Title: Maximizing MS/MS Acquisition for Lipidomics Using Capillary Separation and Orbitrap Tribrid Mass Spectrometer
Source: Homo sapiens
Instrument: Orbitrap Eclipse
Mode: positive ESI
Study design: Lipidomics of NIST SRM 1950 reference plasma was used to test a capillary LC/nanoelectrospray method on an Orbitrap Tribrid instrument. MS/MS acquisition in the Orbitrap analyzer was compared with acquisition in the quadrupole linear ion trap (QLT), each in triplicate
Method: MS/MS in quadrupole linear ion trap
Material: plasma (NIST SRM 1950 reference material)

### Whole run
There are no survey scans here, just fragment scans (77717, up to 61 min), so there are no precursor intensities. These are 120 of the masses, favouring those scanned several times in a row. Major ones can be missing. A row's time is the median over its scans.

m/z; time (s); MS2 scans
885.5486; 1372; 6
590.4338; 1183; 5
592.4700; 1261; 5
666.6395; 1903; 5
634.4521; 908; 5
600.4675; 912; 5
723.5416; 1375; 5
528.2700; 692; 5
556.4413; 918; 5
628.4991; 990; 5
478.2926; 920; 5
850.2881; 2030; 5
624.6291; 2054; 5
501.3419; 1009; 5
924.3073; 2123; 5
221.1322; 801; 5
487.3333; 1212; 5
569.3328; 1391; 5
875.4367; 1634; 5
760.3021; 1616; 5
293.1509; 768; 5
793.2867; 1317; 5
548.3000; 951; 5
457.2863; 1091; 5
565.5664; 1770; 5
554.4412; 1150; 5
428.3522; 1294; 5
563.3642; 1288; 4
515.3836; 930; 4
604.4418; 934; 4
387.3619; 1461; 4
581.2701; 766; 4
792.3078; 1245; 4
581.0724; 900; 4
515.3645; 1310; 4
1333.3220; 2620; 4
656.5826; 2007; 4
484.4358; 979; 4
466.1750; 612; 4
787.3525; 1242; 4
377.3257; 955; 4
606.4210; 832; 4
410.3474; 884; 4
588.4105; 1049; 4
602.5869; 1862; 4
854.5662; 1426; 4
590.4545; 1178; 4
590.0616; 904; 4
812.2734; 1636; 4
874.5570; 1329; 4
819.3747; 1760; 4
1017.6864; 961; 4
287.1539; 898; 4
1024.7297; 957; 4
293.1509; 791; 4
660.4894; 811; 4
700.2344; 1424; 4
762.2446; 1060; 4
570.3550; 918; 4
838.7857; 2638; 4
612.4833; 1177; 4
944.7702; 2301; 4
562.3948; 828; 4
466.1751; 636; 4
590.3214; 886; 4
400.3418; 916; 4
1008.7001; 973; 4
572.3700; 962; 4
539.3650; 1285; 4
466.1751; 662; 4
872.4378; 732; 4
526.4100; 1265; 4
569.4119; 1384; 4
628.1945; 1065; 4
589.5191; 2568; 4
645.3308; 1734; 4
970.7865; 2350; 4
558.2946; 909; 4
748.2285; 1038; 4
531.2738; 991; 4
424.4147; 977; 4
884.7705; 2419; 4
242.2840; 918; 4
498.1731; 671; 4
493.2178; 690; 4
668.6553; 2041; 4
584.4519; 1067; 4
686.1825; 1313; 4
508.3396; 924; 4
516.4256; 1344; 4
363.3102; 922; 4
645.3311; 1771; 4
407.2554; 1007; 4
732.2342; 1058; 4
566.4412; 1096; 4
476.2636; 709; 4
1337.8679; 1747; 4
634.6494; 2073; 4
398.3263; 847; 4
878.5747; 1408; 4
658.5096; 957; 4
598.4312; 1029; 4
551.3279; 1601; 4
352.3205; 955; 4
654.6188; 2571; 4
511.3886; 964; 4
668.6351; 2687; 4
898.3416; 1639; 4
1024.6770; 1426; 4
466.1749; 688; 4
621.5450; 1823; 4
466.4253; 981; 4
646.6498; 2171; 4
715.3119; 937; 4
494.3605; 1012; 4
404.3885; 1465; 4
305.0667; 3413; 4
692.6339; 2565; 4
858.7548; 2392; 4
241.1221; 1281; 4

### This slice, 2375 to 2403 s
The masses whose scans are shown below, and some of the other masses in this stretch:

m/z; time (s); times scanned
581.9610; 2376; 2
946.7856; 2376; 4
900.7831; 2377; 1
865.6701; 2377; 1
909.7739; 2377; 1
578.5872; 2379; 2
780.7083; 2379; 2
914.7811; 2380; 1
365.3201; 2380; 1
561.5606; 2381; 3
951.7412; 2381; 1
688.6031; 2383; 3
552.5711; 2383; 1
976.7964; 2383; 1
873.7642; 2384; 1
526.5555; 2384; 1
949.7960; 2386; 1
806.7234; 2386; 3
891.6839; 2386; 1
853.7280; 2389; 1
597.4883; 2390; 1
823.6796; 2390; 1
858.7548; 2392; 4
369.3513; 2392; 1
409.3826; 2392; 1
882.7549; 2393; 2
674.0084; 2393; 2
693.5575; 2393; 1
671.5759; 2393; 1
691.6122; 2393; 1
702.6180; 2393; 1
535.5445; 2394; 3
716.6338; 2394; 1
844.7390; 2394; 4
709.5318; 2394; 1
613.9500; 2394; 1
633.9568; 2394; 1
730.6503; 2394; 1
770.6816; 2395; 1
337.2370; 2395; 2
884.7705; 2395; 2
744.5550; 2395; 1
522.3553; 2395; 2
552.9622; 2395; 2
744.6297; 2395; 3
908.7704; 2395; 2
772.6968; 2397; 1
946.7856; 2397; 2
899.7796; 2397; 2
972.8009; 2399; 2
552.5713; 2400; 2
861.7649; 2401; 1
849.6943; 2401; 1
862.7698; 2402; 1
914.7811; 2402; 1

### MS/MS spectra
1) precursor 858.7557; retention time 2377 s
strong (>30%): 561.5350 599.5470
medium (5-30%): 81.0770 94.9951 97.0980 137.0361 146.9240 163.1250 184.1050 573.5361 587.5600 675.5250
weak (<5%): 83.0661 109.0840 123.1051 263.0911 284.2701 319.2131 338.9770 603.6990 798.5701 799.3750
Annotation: Tentative composition C54H100NO6+.

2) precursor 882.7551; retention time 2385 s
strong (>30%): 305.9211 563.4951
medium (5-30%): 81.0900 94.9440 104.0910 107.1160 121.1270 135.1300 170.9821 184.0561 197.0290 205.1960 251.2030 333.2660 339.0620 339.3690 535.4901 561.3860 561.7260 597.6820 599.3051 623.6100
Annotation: Tentative composition C56H100NO6+.

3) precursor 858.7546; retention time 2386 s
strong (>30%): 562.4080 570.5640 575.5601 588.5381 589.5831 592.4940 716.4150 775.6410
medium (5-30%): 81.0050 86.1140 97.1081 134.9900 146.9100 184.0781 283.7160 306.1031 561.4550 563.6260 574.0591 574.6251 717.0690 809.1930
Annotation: Composition C54H100NO6+; not identified further.

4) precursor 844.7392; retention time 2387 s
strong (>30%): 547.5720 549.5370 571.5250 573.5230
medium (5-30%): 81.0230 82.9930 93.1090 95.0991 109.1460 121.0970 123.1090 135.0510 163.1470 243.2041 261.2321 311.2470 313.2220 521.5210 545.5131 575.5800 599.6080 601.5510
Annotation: Tentative composition C53H98NO6+.

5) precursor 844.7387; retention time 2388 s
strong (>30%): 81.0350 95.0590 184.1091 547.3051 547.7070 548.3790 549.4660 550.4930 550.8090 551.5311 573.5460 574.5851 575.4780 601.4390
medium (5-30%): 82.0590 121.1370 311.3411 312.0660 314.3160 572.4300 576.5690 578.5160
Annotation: Tentative composition C53H98NO6+. Some main peaks are unassigned, so the spectrum may be mixed.

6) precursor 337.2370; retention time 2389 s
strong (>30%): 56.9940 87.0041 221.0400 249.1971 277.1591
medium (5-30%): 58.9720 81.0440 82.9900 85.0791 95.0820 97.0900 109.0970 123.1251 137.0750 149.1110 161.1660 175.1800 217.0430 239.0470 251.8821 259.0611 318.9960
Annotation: Tentative composition C20H33O4+. This scan alone may not settle the call. Some main peaks are unassigned, so the spectrum may be mixed.

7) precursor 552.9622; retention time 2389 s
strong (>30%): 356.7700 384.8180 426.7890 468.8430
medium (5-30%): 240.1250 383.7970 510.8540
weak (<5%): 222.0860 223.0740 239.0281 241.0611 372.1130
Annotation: Likely inorganic or metal-containing ion. Estimated probability 0.65.

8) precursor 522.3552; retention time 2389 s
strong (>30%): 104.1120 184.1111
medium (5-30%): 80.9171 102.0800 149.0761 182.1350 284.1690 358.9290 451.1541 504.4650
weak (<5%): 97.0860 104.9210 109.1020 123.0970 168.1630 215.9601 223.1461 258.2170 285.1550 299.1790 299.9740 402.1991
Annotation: Tentative composition C26H53NO7P+. This scan alone may not settle the call. Estimated probability 0.78.
Fragment ions: 184.1111 C13H14N+; 223.1461 C10H24O3P+

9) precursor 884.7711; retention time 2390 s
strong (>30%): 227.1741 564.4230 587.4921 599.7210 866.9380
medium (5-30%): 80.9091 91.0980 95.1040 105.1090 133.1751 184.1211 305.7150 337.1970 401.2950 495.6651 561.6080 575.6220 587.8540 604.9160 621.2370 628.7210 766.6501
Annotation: Composition C56H102NO6+; not identified further. Some main peaks are unassigned, so the spectrum may be mixed.

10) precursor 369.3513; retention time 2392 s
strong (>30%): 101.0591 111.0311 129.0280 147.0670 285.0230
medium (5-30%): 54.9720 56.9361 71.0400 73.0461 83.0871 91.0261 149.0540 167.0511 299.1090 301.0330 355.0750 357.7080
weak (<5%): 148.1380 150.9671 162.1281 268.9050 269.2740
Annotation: Tentative composition C27H45+. Possibly formed in the source. Some main peaks are unassigned, so the spectrum may be mixed.

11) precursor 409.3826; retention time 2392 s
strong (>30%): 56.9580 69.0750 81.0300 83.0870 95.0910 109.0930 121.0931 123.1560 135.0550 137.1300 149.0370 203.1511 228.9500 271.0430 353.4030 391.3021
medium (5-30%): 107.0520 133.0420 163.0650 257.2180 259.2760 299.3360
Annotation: No annotation.

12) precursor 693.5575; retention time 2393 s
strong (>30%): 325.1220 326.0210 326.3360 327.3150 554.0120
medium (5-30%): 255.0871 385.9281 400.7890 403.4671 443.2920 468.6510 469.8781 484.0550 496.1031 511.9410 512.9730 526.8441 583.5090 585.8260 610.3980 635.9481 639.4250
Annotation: Tentative composition C47H74NaO2+. This scan alone may not settle the call. Some main peaks are unassigned, so the spectrum may be mixed.

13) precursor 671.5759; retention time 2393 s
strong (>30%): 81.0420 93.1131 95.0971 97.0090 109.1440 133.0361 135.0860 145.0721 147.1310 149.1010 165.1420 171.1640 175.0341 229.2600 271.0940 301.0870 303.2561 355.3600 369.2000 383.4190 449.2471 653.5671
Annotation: Tentative composition C47H75O2+. This ion alone may not settle the call.

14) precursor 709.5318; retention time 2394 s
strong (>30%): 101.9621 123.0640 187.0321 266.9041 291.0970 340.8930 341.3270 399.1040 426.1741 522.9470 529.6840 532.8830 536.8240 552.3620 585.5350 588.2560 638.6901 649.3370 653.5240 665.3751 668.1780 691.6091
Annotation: Tentative composition C47H74KO2+. This ion alone may not settle the call.

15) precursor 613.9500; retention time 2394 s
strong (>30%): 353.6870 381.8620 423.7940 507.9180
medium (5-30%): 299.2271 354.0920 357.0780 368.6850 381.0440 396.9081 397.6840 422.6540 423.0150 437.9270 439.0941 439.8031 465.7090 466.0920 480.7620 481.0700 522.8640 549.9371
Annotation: Likely inorganic or metal-containing ion. Estimated probability 0.65.

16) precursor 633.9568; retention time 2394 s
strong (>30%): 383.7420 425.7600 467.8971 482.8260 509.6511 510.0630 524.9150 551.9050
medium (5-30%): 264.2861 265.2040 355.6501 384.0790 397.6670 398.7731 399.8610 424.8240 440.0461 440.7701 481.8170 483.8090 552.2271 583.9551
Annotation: Likely inorganic or metal-containing ion. Estimated probability 0.65.

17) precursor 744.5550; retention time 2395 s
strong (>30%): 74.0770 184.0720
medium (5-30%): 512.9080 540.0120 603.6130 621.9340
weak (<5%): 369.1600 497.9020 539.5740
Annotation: Tentative composition C41H79NO8P+. Some main peaks are unassigned, so the spectrum may be mixed.

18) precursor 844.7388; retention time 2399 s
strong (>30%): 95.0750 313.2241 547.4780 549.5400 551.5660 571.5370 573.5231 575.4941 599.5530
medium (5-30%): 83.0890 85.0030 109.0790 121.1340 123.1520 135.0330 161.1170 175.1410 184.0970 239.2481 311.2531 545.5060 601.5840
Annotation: Composition C53H98NO6+; not identified further.

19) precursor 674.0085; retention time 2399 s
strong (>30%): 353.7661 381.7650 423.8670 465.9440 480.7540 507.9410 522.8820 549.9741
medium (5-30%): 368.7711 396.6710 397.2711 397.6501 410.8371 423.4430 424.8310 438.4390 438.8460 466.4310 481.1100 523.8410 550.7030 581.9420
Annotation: Likely inorganic or metal-containing ion. Estimated probability 0.65.

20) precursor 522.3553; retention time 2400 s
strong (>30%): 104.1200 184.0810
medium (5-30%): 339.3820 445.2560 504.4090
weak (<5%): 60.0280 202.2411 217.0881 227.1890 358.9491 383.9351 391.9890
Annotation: Tentative composition C26H53NO7P+.

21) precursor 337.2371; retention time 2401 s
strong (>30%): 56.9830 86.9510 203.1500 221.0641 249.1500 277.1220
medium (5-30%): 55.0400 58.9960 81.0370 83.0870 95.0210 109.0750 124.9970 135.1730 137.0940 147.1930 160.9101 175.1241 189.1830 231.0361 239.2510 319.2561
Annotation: Tentative composition C20H33O4+. Some main peaks are unassigned, so the spectrum may be mixed.

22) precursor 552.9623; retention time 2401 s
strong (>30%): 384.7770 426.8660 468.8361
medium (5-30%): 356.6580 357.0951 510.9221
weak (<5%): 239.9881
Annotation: Likely inorganic or metal-containing ion. Estimated probability 0.65.

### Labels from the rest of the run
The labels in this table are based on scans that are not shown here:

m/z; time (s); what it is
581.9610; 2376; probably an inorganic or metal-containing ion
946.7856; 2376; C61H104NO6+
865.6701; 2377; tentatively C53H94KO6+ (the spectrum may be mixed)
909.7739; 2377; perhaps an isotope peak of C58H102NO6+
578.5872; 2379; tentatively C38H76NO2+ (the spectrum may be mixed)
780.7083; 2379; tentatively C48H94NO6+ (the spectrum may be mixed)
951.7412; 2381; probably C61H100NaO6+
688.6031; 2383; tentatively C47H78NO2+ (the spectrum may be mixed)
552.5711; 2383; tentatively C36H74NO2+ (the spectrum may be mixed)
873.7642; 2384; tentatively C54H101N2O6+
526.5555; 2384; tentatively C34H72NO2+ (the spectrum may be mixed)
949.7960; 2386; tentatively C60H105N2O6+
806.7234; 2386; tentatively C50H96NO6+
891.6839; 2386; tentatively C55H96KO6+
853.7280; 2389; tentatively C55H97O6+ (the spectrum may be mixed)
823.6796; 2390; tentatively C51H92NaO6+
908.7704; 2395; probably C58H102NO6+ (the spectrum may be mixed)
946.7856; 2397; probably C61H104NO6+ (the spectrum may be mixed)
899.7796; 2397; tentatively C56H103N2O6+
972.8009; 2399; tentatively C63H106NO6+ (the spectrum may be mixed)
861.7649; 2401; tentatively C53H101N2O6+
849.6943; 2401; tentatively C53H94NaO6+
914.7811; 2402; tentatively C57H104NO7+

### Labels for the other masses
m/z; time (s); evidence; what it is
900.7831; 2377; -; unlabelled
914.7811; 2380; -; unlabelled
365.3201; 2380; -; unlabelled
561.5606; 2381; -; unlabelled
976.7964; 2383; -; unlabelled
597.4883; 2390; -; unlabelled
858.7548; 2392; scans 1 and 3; tentatively C54H100NO6+
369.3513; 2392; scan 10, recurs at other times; tentatively C27H45+ (the spectrum may be mixed) (perhaps background, or a peak's tail)
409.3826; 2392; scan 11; unlabelled
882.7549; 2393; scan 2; tentatively C56H100NO6+
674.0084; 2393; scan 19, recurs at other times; probably an inorganic or metal-containing ion (perhaps background, or a peak's tail)
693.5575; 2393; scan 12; tentatively C47H74NaO2+ (the spectrum may be mixed)
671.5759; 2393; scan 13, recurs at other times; tentatively C47H75O2+ (perhaps background, or a peak's tail)
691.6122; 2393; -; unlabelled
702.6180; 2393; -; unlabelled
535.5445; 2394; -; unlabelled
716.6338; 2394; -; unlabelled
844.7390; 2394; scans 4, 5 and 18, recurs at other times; tentatively C53H98NO6+ (perhaps background, or a peak's tail)
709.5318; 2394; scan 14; tentatively C47H74KO2+
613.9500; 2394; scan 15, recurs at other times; probably an inorganic or metal-containing ion (perhaps background, or a peak's tail)
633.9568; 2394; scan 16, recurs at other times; probably an inorganic or metal-containing ion (perhaps background, or a peak's tail)
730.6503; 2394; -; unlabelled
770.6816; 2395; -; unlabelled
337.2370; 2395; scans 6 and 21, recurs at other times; tentatively C20H33O4+ (the spectrum may be mixed) (perhaps background, or a peak's tail)
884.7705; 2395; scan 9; probably C56H102NO6+ (the spectrum may be mixed)
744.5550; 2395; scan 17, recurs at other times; tentatively C41H79NO8P+ (the spectrum may be mixed) (perhaps background, or a peak's tail)
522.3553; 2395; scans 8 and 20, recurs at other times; tentatively C26H53NO7P+ (perhaps background, or a peak's tail)
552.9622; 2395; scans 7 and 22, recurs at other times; probably an inorganic or metal-containing ion (perhaps background, or a peak's tail)
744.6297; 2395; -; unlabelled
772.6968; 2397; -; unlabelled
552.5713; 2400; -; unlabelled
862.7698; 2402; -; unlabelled